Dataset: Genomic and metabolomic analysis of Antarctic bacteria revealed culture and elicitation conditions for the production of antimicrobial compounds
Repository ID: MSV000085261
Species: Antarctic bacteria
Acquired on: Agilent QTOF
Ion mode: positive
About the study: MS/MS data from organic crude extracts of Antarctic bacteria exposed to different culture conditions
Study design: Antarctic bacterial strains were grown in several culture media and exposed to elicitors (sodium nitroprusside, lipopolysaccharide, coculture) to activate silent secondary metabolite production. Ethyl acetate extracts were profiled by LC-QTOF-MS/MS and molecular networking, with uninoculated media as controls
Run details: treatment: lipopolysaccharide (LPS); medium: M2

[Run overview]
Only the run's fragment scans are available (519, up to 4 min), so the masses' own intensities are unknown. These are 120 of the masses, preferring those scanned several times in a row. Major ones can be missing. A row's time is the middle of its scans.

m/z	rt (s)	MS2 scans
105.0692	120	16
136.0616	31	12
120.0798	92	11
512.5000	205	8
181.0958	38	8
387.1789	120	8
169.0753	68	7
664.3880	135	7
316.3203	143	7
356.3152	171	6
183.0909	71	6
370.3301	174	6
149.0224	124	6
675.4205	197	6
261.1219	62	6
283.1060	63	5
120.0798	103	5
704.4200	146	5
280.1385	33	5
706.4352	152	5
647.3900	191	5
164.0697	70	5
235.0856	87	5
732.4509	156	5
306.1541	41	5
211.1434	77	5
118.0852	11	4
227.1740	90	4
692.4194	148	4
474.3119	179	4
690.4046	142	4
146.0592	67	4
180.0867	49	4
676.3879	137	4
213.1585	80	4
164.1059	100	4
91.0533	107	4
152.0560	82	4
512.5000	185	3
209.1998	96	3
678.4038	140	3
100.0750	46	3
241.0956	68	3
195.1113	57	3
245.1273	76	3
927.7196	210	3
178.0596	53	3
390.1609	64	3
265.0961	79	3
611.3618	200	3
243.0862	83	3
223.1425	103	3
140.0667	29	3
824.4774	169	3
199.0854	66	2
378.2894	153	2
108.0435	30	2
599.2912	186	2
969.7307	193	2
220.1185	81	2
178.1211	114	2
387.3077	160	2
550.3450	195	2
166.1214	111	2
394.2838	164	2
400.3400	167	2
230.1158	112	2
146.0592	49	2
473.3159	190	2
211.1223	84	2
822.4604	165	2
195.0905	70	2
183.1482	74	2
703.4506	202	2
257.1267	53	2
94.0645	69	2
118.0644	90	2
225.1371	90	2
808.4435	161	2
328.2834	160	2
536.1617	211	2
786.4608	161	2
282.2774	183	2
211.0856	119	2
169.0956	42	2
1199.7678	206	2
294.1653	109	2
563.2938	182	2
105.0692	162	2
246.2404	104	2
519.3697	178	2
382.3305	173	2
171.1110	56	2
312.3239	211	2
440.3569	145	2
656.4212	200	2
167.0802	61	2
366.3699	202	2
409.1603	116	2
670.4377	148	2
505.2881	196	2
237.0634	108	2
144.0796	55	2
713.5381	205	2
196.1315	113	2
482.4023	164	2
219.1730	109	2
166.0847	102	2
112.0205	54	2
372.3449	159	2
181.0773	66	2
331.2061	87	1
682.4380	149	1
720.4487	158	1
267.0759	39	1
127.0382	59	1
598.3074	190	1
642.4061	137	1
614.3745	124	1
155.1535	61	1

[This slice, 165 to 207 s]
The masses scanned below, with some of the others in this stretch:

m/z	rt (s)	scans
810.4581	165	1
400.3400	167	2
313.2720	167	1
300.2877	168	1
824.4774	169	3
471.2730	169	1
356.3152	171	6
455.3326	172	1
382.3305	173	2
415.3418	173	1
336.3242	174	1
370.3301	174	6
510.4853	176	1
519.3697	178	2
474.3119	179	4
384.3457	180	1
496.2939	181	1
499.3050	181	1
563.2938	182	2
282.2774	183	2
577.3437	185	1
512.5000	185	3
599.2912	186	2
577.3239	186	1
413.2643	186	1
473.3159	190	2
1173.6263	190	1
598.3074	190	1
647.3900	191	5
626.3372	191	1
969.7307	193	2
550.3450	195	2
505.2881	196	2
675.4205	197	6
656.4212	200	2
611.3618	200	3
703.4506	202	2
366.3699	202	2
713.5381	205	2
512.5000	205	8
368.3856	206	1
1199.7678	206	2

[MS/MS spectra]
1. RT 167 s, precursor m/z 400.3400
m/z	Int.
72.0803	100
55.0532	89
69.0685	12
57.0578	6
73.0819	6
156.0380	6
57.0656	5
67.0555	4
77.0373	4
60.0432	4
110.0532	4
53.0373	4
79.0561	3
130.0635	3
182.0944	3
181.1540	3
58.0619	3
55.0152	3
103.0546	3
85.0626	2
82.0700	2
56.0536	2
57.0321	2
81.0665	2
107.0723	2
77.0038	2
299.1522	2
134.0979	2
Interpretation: Composition C23H46NO4+; not identified further. Confidence 0.98. Class: Carboxylic acids and derivatives.
Fragment ions: 72.0803: C4H10N+; 69.0685: C5H9+; 67.0555: C5H7+; 55.0532: C4H7+

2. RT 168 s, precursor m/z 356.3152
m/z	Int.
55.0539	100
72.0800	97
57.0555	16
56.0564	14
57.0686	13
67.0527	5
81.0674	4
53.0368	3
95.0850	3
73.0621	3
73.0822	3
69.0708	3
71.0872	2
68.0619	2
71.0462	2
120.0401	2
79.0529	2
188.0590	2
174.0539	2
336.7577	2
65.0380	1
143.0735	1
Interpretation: C21H42NO3+; most likely C21H41NO3 as [M+H]+. No structure assigned. Confidence 0.99.
Fragment ions: 72.0800: C4H10N+; 67.0527: C5H7+; 57.0686: C4H9+; 55.0539: C4H7+

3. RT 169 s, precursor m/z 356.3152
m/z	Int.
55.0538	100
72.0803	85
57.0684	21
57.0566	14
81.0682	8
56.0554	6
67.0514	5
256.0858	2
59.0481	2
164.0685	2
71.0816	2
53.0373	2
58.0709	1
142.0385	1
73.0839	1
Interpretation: C21H42NO3+; most likely C21H41NO3 as [M+H]+. No structure assigned. Confidence 0.99. Class: Carboxylic acids and derivatives.
Fragment ions: 81.0682: C6H9+; 72.0803: C4H10N+; 57.0684: C4H9+; 55.0538: C4H7+

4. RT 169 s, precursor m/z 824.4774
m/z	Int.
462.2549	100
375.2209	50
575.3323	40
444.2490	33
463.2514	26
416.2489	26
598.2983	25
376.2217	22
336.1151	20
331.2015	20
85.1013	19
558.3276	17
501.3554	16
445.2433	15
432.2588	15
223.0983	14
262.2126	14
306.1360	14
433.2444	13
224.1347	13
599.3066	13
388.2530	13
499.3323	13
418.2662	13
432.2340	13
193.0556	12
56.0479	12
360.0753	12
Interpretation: Fragments with one fitting formula: 85.1013 C6H13+, 56.0479 C3H6N+.

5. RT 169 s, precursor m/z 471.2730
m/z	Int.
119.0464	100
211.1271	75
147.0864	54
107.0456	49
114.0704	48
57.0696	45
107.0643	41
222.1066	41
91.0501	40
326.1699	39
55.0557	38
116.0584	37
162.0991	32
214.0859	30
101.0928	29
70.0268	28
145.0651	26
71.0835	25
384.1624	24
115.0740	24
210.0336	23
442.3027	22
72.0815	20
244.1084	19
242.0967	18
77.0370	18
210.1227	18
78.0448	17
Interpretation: Fragments with one fitting formula: 72.0815 C4H10N+, 57.0696 C4H9+, 55.0557 C4H7+.

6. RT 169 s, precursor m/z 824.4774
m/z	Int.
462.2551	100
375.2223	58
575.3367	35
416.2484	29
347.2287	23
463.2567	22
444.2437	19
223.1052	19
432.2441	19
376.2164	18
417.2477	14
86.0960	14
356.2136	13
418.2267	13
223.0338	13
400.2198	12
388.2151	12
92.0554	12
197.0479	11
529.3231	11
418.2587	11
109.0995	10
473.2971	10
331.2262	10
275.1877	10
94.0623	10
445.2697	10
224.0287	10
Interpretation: Fragments with one fitting formula: 86.0960 C5H12N+.

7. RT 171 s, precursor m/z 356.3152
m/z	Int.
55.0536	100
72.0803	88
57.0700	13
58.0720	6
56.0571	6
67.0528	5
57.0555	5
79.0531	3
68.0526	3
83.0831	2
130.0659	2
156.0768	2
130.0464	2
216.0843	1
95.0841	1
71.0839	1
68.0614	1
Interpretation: C21H42NO3+; most likely C21H41NO3 as [M+H]+. No structure assigned. Confidence 0.99.
Fragment ions: 72.0803: C4H10N+; 67.0528: C5H7+; 57.0700: C4H9+; 55.0536: C4H7+

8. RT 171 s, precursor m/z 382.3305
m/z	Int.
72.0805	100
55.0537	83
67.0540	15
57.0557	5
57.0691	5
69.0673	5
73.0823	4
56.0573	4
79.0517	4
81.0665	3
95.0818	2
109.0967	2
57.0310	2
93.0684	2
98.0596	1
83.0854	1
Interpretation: C23H44NO3+; most likely C23H43NO3 as [M+H]+. No structure assigned. Confidence 0.96.
Fragment ions: 72.0805: C4H10N+; 67.0540: C5H7+; 57.0691: C4H9+; 55.0537: C4H7+

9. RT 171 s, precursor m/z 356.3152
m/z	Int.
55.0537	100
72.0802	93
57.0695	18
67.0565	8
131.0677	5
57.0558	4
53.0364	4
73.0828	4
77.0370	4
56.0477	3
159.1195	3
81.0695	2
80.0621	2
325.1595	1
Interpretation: C21H42NO3+; most likely C21H41NO3 as [M+H]+. No structure assigned. Confidence 0.99.
Fragment ions: 72.0802: C4H10N+; 57.0695: C4H9+; 55.0537: C4H7+

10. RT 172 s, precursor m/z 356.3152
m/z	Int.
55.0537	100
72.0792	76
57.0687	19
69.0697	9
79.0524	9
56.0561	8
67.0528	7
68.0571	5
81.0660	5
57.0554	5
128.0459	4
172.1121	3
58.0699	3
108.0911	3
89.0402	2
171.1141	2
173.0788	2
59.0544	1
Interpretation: C21H42NO3+; most likely C21H41NO3 as [M+H]+. No structure assigned. Confidence 0.98. Class: Carboxylic acids and derivatives.
Fragment ions: 79.0524: C6H7+; 72.0792: C4H10N+; 69.0697: C5H9+; 67.0528: C5H7+; 57.0687: C4H9+; 55.0537: C4H7+

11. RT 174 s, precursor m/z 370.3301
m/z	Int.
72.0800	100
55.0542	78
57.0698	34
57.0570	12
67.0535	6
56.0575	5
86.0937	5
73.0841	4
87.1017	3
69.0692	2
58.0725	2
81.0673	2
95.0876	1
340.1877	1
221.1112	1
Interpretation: C22H44NO3+; most likely C22H43NO3 as [M+H]+. No structure assigned. Confidence 0.99.
Fragment ions: 72.0800: C4H10N+; 67.0535: C5H7+; 57.0698: C4H9+; 55.0542: C4H7+

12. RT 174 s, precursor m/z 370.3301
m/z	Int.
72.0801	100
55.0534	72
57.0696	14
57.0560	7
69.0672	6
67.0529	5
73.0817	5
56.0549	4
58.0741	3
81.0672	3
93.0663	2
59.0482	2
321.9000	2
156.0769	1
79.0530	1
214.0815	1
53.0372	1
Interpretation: C22H44NO3+; most likely C22H43NO3 as [M+H]+. No structure assigned. Confidence 0.99.
Fragment ions: 72.0801: C4H10N+; 67.0529: C5H7+; 57.0696: C4H9+; 55.0534: C4H7+

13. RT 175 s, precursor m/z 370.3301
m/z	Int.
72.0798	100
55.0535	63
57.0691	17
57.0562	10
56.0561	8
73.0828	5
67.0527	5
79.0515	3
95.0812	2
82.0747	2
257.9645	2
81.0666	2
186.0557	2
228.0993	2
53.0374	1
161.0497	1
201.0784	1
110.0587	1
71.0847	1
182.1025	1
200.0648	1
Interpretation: C22H44NO3+; most likely C22H43NO3 as [M+H]+. No structure assigned. Confidence 0.99.
Fragment ions: 72.0798: C4H10N+; 67.0527: C5H7+; 57.0691: C4H9+; 55.0535: C4H7+

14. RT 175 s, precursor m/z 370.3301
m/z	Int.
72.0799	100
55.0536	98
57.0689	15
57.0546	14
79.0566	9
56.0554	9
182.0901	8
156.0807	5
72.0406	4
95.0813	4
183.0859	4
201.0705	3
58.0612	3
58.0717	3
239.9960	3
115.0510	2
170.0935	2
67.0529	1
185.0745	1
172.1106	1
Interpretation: C22H44NO3+; most likely C22H43NO3 as [M+H]+. No structure assigned. Confidence 0.97. Class: Carboxylic acids and derivatives.
Fragment ions: 72.0799: C4H10N+; 57.0689: C4H9+; 55.0536: C4H7+

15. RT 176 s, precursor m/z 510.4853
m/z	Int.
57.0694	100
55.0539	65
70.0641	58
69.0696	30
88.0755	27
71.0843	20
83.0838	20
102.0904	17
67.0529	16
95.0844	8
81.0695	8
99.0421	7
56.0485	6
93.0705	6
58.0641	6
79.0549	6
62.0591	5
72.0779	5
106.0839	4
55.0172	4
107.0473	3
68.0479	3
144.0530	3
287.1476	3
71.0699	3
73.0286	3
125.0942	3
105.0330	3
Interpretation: Tentative formulas, best first: C32H64NO3+ 0.79. Assuming C32H64NO3+: assigned product ions: 102.0904 C5H12NO+, 99.0421 C5H7O2+, 95.0844 C7H11+, 93.0705 C7H9+, 88.0755 C4H10NO+, 83.0838 C6H11+, 81.0695 C6H9+, 79.0549 C6H7+, 71.0843 C5H11+, 70.0641 C4H8N+, 69.0696 C5H9+, 67.0529 C5H7+, 62.0591 C2H8NO+, 58.0641 C3H8N+, 57.0694 C4H9+, 56.0485 C3H6N+, 55.0539 C4H7+.

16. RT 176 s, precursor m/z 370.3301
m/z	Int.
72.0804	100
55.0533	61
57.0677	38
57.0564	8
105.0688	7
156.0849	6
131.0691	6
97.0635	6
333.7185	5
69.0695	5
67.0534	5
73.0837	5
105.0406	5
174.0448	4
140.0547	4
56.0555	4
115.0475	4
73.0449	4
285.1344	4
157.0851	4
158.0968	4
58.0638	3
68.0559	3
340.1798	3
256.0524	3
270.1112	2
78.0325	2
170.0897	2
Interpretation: C22H44NO3+; most likely C22H43NO3 as [M+H]+. No structure assigned. Confidence 0.96.
Fragment ions: 131.0691: C6H11O3+; 105.0688: C8H9+; 97.0635: C6H9O+; 72.0804: C4H10N+; 69.0695: C5H9+; 67.0534: C5H7+; 55.0533: C4H7+

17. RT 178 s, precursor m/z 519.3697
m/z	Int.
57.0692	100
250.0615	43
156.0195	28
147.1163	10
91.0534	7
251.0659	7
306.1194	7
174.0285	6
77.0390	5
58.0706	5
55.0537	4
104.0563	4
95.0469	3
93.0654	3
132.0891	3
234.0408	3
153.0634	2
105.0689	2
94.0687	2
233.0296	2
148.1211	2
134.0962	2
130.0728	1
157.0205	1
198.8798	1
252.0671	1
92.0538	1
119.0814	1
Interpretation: Fragments with one fitting formula: 77.0390 C6H5+, 57.0692 C4H9+.

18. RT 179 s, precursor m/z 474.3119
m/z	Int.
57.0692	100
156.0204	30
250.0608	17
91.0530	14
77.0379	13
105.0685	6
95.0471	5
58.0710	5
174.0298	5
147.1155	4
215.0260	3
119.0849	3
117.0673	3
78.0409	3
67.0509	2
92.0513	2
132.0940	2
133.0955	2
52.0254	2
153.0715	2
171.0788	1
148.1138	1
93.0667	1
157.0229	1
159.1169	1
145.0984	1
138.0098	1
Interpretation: Ion formula probably C28H45NO3P+. Confidence 0.79. Class: Benzene and substituted derivatives.
Fragment ions: 250.0608: C12H13NO3P+; 174.0298: C6H9NO3P+; 147.1155: C11H15+; 105.0685: C8H9+; 91.0530: C7H7+; 77.0379: C6H5+; 57.0692: C4H9+
Chance of each structure for C28H44NO3P [M+H]+: 15% CC(C)(C)c1ccc(OP(N)(=O)Oc2ccc(C(C)(C)C)cc2C(C)(C)C)c(C(C)(C)C)c1 (in silico); 85% none of these

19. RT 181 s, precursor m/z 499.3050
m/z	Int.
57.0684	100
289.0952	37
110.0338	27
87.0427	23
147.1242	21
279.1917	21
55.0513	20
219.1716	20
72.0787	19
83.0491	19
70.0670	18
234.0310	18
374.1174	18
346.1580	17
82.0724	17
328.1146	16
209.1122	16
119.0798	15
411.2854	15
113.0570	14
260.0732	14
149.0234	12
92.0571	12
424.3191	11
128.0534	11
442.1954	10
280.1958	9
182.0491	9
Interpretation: Fragments with one fitting formula: 147.1242 C5H15N4O+, 119.0798 C4H11N2O2+, 87.0427 C4H7O2+, 57.0684 C4H9+.

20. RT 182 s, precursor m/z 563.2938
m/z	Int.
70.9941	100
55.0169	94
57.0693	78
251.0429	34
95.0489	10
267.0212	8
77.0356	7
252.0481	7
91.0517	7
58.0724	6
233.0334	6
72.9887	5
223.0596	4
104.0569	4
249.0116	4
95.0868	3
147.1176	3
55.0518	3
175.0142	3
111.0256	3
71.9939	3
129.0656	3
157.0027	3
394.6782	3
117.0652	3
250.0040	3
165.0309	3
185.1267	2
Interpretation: Fragments with one fitting formula: 57.0693 C4H9+, 55.0169 C3H3O+.

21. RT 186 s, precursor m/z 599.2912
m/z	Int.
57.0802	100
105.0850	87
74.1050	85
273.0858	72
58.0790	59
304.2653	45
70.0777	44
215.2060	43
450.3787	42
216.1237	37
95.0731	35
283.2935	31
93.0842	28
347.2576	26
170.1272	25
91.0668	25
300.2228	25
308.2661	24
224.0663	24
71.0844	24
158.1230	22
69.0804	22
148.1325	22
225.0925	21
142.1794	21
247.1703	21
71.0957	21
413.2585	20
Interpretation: Fragments with one fitting formula: 148.1325 C7H18NO2+, 71.0844 C5H11+.

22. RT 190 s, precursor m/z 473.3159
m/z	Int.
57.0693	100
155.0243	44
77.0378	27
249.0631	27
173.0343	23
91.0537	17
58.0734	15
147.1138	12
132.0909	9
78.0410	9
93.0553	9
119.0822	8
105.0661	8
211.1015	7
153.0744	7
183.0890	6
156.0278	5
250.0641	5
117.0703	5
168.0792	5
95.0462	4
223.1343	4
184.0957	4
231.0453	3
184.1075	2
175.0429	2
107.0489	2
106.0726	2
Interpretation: Composition C29H46O3P+; not identified further. Confidence 0.98. Class: Benzene and substituted derivatives.
Fragment ions: 173.0343: C7H10O3P+; 117.0703: C9H9+; 91.0537: C7H7+; 77.0378: C6H5+; 57.0693: C4H9+

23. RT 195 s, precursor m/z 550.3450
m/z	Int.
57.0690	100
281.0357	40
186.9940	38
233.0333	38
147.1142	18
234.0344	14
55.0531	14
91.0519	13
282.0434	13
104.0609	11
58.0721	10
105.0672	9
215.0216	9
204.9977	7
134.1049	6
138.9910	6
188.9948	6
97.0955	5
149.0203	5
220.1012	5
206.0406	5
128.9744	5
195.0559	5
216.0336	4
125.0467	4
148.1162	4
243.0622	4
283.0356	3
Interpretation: Fragments with one fitting formula: 57.0690 C4H9+, 55.0531 C4H7+.

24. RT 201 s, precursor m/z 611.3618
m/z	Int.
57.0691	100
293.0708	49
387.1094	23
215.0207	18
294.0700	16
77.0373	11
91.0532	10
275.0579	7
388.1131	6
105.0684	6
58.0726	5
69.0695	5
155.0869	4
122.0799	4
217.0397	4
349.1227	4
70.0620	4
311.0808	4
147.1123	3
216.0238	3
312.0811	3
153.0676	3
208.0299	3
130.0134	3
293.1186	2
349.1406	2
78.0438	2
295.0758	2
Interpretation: C40H52O3P+; most likely C40H51O3P as [M+H]+. No structure assigned. Confidence 0.95.
Fragment ions: 387.1094: C24H20O3P+; 105.0684: C8H9+; 91.0532: C7H7+; 77.0373: C6H5+; 69.0695: C5H9+; 57.0691: C4H9+
Chance of each structure for C40H51O3P [M+H]+: 7% CC(C)(C)c1ccc(OP(=O)(Oc2ccc(C(C)(C)C)cc2C(C)(C)C)c2ccc(-c3ccccc3)cc2)c(C(C)(C)C)c1; 5% CC(C)(C)c1ccc(OP(Oc2ccccc2-c2ccccc2)Oc2ccc(C(C)(C)C)cc2C(C)(C)C)c(C(C)(C)C)c1 (in silico); 3% CC(C)(C)c1ccc(OP(Oc2ccc(-c3ccccc3)cc2)Oc2ccc(C(C)(C)C)cc2C(C)(C)C)c(C(C)(C)C)c1 (in silico); 85% none of these

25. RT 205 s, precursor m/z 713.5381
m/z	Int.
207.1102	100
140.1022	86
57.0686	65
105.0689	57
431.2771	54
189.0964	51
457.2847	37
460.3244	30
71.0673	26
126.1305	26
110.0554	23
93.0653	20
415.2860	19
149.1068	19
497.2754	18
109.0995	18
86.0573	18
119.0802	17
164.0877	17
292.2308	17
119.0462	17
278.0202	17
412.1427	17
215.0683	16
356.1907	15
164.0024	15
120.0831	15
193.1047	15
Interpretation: Fragments with one fitting formula: 119.0802 C4H11N2O2+, 57.0686 C4H9+.

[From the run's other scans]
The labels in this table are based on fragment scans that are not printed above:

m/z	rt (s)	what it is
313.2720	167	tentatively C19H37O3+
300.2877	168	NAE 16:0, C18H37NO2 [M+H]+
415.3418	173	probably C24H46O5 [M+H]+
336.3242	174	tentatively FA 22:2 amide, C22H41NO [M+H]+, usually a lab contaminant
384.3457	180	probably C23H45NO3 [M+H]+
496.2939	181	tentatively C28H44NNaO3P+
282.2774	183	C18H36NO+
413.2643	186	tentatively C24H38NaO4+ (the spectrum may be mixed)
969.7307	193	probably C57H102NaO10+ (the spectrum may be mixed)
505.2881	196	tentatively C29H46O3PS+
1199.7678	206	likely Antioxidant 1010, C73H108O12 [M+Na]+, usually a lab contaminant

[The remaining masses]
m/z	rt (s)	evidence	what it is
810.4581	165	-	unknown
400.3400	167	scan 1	C23H46NO4+
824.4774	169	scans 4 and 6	unknown
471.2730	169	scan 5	unknown
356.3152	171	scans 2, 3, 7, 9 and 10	probably C21H41NO3 [M+H]+
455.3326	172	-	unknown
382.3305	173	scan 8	probably C23H43NO3 [M+H]+
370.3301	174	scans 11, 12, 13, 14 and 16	probably C22H43NO3 [M+H]+
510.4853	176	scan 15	unknown
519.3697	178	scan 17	unknown
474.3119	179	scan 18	tentatively C28H45NO3P+
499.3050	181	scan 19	unknown
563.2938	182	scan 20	unknown
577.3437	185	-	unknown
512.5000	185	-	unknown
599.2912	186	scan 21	unknown
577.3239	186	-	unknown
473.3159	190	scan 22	C29H46O3P+
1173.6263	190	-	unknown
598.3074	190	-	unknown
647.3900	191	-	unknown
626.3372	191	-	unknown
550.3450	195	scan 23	unknown
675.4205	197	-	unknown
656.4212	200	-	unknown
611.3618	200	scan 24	probably C40H51O3P [M+H]+
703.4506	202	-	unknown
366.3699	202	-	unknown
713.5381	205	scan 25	unknown
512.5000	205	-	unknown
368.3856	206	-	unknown